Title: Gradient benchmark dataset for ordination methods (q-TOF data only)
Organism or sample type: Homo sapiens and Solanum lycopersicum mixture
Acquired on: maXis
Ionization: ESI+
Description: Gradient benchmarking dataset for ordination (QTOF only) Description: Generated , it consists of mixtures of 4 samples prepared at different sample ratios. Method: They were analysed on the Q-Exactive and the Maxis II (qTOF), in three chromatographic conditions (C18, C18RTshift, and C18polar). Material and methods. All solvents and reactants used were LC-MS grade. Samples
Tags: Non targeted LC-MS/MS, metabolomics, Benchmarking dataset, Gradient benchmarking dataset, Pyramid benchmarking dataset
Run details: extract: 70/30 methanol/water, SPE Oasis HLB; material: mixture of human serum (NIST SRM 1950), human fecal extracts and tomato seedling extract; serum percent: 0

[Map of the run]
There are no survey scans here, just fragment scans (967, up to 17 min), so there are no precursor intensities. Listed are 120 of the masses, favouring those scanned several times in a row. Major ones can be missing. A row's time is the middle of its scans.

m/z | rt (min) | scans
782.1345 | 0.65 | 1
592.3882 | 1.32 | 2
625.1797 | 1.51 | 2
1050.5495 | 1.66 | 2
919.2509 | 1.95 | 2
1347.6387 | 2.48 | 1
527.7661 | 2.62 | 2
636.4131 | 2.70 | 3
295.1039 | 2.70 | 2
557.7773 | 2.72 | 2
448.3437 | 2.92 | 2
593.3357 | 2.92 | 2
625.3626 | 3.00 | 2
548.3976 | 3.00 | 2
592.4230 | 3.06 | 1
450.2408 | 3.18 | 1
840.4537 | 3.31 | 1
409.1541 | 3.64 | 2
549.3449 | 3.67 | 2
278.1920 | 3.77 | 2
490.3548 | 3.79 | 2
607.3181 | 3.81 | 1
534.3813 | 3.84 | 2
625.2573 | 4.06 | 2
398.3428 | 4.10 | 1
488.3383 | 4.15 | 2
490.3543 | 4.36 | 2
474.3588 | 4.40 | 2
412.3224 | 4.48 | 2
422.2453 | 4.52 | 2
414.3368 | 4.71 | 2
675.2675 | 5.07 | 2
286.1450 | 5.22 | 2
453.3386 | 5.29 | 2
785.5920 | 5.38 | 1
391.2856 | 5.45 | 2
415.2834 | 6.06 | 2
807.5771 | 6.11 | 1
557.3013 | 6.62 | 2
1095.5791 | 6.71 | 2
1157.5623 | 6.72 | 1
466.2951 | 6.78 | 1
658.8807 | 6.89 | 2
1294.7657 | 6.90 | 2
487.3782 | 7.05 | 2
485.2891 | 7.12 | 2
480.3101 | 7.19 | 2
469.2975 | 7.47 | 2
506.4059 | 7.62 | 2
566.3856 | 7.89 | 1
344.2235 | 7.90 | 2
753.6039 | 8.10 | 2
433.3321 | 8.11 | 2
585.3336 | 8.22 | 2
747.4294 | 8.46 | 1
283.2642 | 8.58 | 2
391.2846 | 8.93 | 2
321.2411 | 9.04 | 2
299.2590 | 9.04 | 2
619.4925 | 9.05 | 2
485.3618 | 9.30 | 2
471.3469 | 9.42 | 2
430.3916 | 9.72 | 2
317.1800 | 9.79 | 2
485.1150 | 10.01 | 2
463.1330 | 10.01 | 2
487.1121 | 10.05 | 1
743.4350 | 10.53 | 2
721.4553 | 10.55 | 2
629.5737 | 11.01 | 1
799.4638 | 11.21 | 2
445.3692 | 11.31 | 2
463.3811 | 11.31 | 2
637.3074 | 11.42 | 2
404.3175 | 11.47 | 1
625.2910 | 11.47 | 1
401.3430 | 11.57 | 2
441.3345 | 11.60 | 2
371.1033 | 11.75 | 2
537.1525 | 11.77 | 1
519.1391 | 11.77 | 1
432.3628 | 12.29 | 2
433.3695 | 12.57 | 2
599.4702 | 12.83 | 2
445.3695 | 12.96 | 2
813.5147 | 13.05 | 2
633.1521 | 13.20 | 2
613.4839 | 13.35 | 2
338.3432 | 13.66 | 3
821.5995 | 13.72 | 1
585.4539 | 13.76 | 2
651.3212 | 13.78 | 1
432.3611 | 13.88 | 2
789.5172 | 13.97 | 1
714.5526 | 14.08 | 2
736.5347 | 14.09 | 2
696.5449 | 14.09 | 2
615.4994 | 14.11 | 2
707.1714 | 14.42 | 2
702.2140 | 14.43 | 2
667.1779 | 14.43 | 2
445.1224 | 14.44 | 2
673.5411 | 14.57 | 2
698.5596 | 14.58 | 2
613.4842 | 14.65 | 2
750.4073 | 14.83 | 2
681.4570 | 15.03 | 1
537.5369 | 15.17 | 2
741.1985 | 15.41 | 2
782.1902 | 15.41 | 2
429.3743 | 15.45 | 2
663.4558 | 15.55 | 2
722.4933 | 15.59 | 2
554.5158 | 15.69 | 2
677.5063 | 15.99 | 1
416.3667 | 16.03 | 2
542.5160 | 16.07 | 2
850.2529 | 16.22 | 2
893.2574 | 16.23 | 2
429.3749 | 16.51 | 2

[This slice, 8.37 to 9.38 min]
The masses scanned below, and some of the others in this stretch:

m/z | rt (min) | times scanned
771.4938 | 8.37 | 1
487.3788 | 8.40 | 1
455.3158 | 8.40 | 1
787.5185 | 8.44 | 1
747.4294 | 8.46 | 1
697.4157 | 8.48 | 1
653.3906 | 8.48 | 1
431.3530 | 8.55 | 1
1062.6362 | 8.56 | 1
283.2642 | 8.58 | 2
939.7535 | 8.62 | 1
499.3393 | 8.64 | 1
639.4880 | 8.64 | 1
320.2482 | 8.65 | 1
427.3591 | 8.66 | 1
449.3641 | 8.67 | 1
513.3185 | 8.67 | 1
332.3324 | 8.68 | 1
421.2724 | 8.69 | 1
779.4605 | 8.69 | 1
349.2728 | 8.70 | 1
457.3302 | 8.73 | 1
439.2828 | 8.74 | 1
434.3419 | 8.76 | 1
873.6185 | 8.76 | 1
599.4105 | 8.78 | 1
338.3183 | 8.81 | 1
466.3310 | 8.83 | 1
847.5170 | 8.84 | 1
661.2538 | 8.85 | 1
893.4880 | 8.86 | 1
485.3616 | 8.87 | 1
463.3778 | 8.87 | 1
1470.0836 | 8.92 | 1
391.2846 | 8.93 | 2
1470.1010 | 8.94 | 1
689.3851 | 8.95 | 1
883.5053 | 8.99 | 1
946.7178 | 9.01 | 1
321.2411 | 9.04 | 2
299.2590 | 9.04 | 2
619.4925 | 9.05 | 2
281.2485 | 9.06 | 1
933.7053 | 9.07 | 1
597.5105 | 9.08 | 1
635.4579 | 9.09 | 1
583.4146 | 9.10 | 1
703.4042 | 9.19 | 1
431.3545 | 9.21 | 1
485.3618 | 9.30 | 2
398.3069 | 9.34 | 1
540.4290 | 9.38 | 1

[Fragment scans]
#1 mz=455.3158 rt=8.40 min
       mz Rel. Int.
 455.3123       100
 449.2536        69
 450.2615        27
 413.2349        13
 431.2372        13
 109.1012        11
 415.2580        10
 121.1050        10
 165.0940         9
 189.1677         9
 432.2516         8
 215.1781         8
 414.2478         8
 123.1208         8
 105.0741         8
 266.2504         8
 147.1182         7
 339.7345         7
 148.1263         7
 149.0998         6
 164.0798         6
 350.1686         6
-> Ion formula probably C27H44NaO4+. Another ion of the same compound would help confirm this. Much of the strong signal is not assigned to this ion.

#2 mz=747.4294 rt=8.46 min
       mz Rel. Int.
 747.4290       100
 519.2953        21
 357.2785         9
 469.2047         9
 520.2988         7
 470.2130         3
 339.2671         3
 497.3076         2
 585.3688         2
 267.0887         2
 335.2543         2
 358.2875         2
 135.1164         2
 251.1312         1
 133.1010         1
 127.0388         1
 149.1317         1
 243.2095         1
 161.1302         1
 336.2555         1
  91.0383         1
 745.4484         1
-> By mass alone: 149.1317 C11H17+, 135.1164 C10H15+, 133.1010 C10H13+, 91.0383 C3H7O3+.

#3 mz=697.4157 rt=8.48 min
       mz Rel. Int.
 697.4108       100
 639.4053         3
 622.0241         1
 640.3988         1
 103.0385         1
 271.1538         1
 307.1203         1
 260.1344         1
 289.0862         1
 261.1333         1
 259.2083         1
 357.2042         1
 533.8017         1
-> Ion C35H62NaO12+, likely [M+Na]+ of C35H62O12; structure open. Another ion of the same compound would help confirm this.
Fragment ions: 103.0385 C4H7O3+; 261.1333 C12H21O6+; 271.1538 C14H23O5+; 289.0862 C19H13O3+; 639.4053 C33H60NaO10+ (C2H2O2 lost); 697.4108 C35H62NaO12+ (precursor)

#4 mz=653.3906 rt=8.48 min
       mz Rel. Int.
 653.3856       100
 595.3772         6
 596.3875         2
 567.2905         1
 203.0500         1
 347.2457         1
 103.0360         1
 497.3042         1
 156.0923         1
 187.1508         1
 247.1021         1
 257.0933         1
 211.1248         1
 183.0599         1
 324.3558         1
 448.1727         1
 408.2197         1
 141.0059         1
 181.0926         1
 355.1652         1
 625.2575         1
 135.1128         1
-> The ion is C33H58NaO11+. Another ion of the same compound would help confirm this.

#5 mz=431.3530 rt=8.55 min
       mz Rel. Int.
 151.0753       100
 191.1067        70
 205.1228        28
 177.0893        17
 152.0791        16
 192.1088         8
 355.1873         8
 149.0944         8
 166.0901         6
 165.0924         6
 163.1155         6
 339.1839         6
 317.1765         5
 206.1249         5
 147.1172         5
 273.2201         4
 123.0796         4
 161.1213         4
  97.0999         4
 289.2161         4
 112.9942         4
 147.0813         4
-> Ion C28H47O3+, likely [M+H]+ of C28H46O3; structure open. Likely class: Prenol lipids. This scan alone may not settle the call.
Fragment ions: 123.0796 C8H11O+; 147.1172 C11H15+; 151.0753 C9H11O2+; 191.1067 C12H15O2+; 205.1228 C13H17O2+; 273.2201 C19H29O+; 289.2161 C19H29O2+
Candidates for C28H46O3 [M+H]+, with the chance of each: Cc1c(O)cc2c(c1C)OC(C)(C(=O)CCC(C)CCCC(C)CCCC(C)C)CC2 (in silico) (0.07); Cc1c(O)cc2c(c1C)OC(C)(CCCC(C)CCCC(C)CCCC(C)C)CC2=O (0.04); other (0.89)

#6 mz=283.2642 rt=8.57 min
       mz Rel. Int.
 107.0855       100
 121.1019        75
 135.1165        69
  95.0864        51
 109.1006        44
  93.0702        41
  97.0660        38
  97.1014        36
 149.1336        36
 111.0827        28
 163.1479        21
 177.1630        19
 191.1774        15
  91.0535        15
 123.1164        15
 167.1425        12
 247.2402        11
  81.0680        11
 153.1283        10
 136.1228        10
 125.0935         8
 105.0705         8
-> Ion C18H35O2+, likely [M+H]+ of C18H34O2; structure open.
Fragment ions: 91.0535 C7H7+; 93.0702 C7H9+; 95.0864 C7H11+; 97.1014 C7H13+; 105.0705 C8H9+; 107.0855 C8H11+; 109.1006 C8H13+; 121.1019 C9H13+; 123.1164 C9H15+; 135.1165 C10H15+; 153.1283 C10H17O+; 167.1425 C11H19O+

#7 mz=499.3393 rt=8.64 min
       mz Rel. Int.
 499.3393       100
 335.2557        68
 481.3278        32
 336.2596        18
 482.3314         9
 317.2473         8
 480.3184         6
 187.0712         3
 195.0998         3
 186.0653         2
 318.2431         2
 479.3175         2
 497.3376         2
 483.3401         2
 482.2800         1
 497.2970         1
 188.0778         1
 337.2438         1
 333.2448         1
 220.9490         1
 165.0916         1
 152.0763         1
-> Ion C29H48NaO5+, likely [M+Na]+ of C29H48O5; structure open. Likely class: Prenol lipids.
Fragment ions: 317.2473 C21H33O2+; 335.2557 C19H36NaO3+; 481.3278 C29H46NaO4+ (H2O lost)
Candidates for C29H48O5 [M+Na]+, with the chance of each: CC1=C(C)C(=O)C(CCC(C)(O)CCCC(C)CCCC(C)CCCC(C)C(=O)O)=C(C)C1=O (0.20); Cc1c(C)c2c(c(C)c1O)CCC(C)(CCCC(C)CCCC(C)(O)CCCC(C)C(=O)O)O2 (in silico) (0.14); other (0.66)

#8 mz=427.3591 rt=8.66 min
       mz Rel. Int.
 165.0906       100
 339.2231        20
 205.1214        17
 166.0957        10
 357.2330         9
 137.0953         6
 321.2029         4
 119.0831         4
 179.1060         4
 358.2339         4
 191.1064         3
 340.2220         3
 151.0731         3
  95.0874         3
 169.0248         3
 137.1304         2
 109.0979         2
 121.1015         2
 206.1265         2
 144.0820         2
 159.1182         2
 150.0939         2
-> Ion C29H47O2+, likely [M+H]+ of C29H46O2; structure open. This scan alone may not settle the call.
Fragment ions: 137.0953 C9H13O+; 165.0906 C10H13O2+; 205.1214 C13H17O2+

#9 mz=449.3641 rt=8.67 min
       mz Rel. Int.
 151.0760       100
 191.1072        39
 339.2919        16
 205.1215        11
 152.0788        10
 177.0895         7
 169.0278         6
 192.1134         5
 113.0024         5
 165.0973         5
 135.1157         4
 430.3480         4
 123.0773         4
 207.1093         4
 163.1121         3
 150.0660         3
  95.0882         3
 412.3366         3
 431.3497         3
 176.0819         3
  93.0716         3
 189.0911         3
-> Ion formula probably C28H49O4+. Another ion of the same compound would help confirm this.
Fragment ions: 151.0760 C9H11O2+; 191.1072 C12H15O2+; 205.1215 C13H17O2+

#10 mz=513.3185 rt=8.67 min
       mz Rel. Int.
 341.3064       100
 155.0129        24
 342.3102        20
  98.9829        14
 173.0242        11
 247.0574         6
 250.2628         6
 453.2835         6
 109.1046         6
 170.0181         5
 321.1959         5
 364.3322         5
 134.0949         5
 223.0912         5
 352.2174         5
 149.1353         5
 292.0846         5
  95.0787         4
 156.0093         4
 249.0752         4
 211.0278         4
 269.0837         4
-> A weak lead: LPG 18:0, C24H49O9P, [M+H]+. This scan alone may not settle the call.
Fragment ions: 247.0574 C6H16O8P+; 341.3064 C21H41O3+

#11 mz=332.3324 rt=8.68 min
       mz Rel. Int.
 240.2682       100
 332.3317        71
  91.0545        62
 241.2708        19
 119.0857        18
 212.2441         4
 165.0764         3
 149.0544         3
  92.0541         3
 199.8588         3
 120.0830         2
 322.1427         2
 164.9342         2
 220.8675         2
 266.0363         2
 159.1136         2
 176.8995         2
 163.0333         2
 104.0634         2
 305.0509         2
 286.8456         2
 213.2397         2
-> Likely Benzyl-dimethyl-tetradecylammonium, CCCCCCCCCCCCCC[N+](C)(C)Cc1ccccc1 or a close isomer (C23H42N, [M]+). Likely class: Benzene and substituted derivatives. This scan alone may not settle the call.
Fragment ions: 91.0545 C7H7+; 119.0857 C9H11+; 240.2682 C16H34N+ (C7H8 lost); 332.3317 C23H42N+ (precursor)

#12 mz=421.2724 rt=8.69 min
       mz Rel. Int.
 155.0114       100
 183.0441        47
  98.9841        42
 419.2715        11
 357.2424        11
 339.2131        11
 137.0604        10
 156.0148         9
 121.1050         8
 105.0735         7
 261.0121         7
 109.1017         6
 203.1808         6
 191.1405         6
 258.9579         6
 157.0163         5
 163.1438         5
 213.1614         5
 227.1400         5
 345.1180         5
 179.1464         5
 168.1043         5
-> Ion formula probably C21H42O6P+. This scan alone may not settle the call.
Fragment ions: 98.9841 H4O4P+; 109.1017 C8H13+; 137.0604 C8H9O2+; 155.0114 C3H8O5P+; 227.1400 C9H24O4P+
Candidates for C21H41O6P [M+H]+, with the chance of each: CPA(18:0/0:0), CCCCCCCCCCCCCCCCCC(=O)OCC1COP(=O)(O)O1 (0.22); CCCCCCCC=CCCCCCCCCC1OCC(COP(=O)(O)O)O1 (0.06); CCCCCCCCC=CCCCCCCCC1OCC(COP(=O)(O)O)O1 (0.05); CCCCCCCCCCCCCCCC(=O)OC=CCOP(=O)(O)OCC (0.03); other (0.64)

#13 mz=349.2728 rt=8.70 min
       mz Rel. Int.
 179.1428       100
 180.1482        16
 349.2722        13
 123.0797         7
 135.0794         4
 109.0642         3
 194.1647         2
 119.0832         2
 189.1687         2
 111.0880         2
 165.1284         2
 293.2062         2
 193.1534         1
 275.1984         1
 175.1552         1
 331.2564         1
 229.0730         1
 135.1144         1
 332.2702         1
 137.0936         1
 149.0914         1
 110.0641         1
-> Ion formula probably C20H38NaO3+. The call may need more than this one scan.
Fragment ions: 123.0797 C8H11O+; 179.1428 C12H19O+; 349.2722 C20H38NaO3+ (precursor)

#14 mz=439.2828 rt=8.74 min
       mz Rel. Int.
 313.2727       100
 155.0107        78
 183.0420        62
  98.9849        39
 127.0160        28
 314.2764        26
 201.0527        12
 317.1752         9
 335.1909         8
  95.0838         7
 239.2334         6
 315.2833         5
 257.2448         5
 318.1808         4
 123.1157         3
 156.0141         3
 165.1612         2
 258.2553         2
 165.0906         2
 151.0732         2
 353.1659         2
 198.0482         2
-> [M+H]+ of C21H43O7P; a weak lead is CCCCCCCCCCCCCCCC(=O)OCC(O)COP(=O)(O)OCC or something close to it.
Fragment ions: 98.9849 H4O4P+; 127.0160 C2H8O4P+; 155.0107 C3H8O5P+; 183.0420 C5H12O5P+; 201.0527 C5H14O6P+; 313.2727 C19H37O3+
Candidates for C21H43O7P [M+H]+, with the chance of each: CCCCCCCCCCCCCCCC(=O)OCC(O)COP(=O)(O)OCC (0.39); CCCCCCCCCCCCCCCC(=O)OCC(O)COP(=O)(OC)OC (0.07); other (0.54)

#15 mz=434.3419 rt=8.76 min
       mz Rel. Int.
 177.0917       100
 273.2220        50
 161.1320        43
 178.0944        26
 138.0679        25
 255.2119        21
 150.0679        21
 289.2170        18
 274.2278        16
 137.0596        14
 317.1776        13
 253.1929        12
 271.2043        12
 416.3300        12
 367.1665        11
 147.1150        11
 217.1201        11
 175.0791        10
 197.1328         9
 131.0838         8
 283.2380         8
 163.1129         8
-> Neutral losses: H2O to 416.3300. By mass alone: 161.1320 C12H17+. Ranked ion formulas (unconfirmed): C23H49NO4P+, score 0.15.

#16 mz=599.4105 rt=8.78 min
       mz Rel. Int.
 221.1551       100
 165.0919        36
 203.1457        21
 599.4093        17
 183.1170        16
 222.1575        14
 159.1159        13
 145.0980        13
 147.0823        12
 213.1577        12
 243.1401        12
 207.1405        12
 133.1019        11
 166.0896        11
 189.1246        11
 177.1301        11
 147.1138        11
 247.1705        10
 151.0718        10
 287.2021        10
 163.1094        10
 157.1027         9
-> By mass alone: 133.1019 C10H13+.

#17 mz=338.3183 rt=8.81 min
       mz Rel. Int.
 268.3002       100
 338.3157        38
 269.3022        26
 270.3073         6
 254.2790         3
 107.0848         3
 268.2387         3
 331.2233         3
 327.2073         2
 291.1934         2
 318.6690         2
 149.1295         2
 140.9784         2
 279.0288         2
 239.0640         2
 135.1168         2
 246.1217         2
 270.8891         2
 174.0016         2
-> Ranked ion formulas (unconfirmed): C20H40N3O+, score 0.28.

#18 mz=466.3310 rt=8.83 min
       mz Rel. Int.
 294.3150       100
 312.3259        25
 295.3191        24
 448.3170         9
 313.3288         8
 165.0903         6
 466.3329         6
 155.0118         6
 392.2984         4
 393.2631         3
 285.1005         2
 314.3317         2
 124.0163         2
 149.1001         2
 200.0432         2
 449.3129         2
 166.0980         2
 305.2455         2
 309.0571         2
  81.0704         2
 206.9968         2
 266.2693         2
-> Ion C23H49NO6P+, likely [M+H]+ of C23H48NO6P; structure open. Likely class: Glycerophospholipids.
Fragment ions: 165.0903 C10H13O2+; 294.3150 C20H40N+; 312.3259 C20H42NO+; 448.3170 C23H47NO5P+ (H2O lost); 466.3329 C23H49NO6P+ (precursor)
Candidates for C23H48NO6P [M+H]+, with the chance of each: CCCCCCCCC=CCCCCCCCCNCCOP(=O)(O)OCC(O)CO (in silico) (0.09); other (0.91)

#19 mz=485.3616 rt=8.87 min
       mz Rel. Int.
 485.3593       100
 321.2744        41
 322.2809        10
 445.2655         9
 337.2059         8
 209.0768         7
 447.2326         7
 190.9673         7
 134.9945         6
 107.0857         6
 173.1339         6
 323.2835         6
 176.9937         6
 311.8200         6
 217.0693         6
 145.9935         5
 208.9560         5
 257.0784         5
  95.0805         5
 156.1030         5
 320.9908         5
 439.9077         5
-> Ion formula probably C29H50NaO4+. Another ion of the same compound would help confirm this.

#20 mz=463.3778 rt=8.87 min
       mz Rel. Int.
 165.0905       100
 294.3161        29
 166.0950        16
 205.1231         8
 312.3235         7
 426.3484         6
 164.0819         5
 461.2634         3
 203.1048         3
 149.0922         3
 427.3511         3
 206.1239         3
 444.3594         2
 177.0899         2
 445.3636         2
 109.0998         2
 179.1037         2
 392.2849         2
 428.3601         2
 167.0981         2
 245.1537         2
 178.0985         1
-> Ion formula probably C29H51O4+. Another ion of the same compound would help confirm this.
Fragment ions: 165.0905 C10H13O2+; 205.1231 C13H17O2+

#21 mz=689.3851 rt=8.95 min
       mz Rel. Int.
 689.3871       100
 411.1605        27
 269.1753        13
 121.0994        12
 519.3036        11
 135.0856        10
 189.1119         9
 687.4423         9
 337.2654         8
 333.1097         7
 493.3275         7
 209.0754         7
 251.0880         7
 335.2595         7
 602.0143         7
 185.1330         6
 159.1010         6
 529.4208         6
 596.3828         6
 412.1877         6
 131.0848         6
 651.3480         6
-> By mass alone: 131.0848 C10H11+.

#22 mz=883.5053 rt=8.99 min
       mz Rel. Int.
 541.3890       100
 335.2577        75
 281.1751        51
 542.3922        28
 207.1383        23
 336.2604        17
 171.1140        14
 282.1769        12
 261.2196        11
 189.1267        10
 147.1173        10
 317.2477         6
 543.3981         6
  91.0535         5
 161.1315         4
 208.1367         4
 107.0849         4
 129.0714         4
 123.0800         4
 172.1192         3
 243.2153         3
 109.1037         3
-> Ion C46H75O16+, likely [M+H]+ of C46H74O16; structure open. This scan alone may not settle the call.
Fragment ions: 91.0535 C7H7+; 107.0849 C8H11+; 147.1173 C11H15+; 161.1315 C12H17+; 189.1267 C13H17O+; 207.1383 C13H19O2+; 281.1751 C16H25O4+; 317.2477 C21H33O2+; 335.2577 C21H35O3+; 541.3890 C34H53O5+

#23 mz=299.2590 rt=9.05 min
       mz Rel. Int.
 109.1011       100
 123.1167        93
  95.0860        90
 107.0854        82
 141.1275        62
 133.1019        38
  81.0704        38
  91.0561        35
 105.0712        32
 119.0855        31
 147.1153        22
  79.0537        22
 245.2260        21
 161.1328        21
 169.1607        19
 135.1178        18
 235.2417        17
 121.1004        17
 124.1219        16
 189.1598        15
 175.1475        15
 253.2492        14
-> Ion C18H35O3+, likely [M+H]+ of C18H34O3; structure open. Likely class: Fatty Acyls.
Fragment ions: 79.0537 C6H7+; 81.0704 C6H9+; 95.0860 C7H11+; 107.0854 C8H11+; 109.1011 C8H13+; 119.0855 C9H11+; 121.1004 C9H13+; 123.1167 C9H15+; 133.1019 C10H13+; 135.1178 C10H15+; 141.1275 C9H17O+; 161.1328 C12H17+; 235.2417 C17H31+ (CH2O2 + H2O lost); 245.2260 C18H29+ (3 H2O lost)
Candidates for C18H34O3 [M+H]+, with the chance of each: 10-Oxooctadecanoic acid, CCCCCCCCC(=O)CCCCCCCCC(=O)O (0.61); other (0.39)

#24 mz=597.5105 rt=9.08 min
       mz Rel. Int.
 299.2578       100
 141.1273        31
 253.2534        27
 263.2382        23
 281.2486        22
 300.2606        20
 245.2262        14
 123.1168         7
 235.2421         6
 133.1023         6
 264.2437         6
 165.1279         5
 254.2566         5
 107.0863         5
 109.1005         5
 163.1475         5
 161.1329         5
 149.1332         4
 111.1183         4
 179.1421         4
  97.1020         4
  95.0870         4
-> Elutes with scan 23, and together they fit one molecule, C18H34O3, as [M+H]+ there and [2M+H]+ here. That would make the ion C36H69O6+.
Fragment ions: 107.0863 C8H11+; 109.1005 C8H13+; 123.1168 C9H15+; 141.1273 C9H17O+; 149.1332 C11H17+; 161.1329 C12H17+; 163.1475 C12H19+; 165.1279 C11H17O+; 179.1421 C12H19O+; 235.2421 C17H31+; 245.2262 C18H29+; 253.2534 C17H33O+; 263.2382 C18H31O+; 281.2486 C18H33O2+; 299.2578 C18H35O3+

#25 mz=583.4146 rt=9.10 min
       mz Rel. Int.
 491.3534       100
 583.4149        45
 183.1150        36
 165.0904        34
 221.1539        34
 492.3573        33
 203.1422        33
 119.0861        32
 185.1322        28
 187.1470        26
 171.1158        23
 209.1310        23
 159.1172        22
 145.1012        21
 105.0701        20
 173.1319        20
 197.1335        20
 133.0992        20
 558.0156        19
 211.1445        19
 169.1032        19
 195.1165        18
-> Ion formula probably C40H55O3+. The call may need more than this one scan.
Fragment ions: 105.0701 C8H9+; 119.0861 C9H11+; 145.1012 C11H13+; 159.1172 C12H15+; 165.0904 C10H13O2+; 173.1319 C13H17+; 185.1322 C14H17+; 195.1165 C15H15+; 197.1335 C15H17+; 203.1422 C14H19O+; 221.1539 C14H21O2+; 491.3534 C33H47O3+ (C7H8 lost); 583.4149 C40H55O3+ (precursor)

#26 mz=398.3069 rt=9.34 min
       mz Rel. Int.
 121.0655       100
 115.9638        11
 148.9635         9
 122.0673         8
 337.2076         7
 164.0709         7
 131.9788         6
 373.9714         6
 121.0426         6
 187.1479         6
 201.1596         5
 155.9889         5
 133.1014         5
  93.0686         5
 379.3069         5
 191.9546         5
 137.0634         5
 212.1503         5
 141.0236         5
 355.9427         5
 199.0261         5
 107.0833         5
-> The ion is C26H40NO2+.
Fragment ions: 121.0655 C8H9O+; 133.1014 C10H13+; 164.0709 C9H10NO2+; 187.1479 C14H19+

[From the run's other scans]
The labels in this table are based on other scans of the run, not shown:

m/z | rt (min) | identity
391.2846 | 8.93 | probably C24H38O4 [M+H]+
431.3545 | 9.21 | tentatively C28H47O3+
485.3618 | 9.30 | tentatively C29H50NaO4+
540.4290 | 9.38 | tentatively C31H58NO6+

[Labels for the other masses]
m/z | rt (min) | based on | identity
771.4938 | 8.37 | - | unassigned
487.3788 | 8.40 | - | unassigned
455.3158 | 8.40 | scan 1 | tentatively C27H44NaO4+ (the spectrum may be mixed)
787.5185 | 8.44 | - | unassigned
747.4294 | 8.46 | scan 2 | unassigned
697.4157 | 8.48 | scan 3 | probably C35H62O12 [M+Na]+
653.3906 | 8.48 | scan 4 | probably C33H58NaO11+
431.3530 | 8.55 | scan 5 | probably C28H46O3 [M+H]+
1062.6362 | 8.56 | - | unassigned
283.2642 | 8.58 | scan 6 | probably C18H34O2 [M+H]+
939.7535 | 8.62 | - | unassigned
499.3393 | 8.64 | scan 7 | probably C29H48O5 [M+Na]+
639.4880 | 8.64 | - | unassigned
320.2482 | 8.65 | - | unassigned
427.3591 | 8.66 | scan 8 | probably C29H46O2 [M+H]+
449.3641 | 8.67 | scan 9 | tentatively C28H49O4+
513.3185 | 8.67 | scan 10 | tentatively LPG 18:0, C24H49O9P [M+H]+
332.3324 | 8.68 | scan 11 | likely Benzyl-dimethyl-tetradecylammonium or an isomer, C23H42N [M]+, usually a lab contaminant
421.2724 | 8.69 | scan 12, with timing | probably [M+H-H2O]+ of the molecule that gives 439.2828 (tentatively CCCCCCCCCCCCCCCC(=O)OCC(O)COP(=O)(O)OCC or an isomer)
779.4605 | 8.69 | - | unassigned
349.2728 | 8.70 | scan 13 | tentatively C20H38NaO3+
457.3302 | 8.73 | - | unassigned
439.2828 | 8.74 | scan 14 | tentatively CCCCCCCCCCCCCCCC(=O)OCC(O)COP(=O)(O)OCC or an isomer, C21H43O7P [M+H]+
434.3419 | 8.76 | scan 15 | unassigned
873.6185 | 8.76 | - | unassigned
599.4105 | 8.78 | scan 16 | unassigned
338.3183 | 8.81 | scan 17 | unassigned
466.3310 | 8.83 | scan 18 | probably C23H48NO6P [M+H]+
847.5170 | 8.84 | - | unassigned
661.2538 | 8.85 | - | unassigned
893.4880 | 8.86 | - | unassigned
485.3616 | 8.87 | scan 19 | tentatively C29H50NaO4+
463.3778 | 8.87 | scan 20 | tentatively C29H51O4+
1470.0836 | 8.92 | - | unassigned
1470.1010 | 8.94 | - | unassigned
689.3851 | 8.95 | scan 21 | unassigned
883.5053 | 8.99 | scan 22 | probably C46H74O16 [M+H]+
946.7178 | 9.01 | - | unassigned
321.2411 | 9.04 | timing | probably [M+Na]+ of the molecule that gives 299.2590 (C18H34O3)
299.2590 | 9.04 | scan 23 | probably C18H34O3 [M+H]+
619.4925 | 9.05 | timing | probably [2M+Na]+ of the molecule that gives 299.2590 (C18H34O3)
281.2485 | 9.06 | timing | probably [M+H-H2O]+ of the molecule that gives 299.2590 (C18H34O3)
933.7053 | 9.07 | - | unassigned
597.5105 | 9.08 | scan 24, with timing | probably [2M+H]+ of the molecule that gives 299.2590 (C18H34O3)
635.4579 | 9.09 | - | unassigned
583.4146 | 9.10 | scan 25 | tentatively C40H55O3+
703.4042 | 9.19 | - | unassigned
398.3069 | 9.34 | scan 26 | C26H40NO2+

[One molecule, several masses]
- At 8.74 min, 2 masses probably come from one molecule, tentatively CCCCCCCCCCCCCCCC(=O)OCC(O)COP(=O)(O)OCC or an isomer (C21H43O7P): 439.2828 [M+H]+ and 421.2724 [M+H-H2O]+.
- At 9.04 min, 5 masses probably come from one molecule, C18H34O3: 299.2590 [M+H]+, 321.2411 [M+Na]+, 281.2485 [M+H-H2O]+, 597.5105 [2M+H]+ and 619.4925 [2M+Na]+.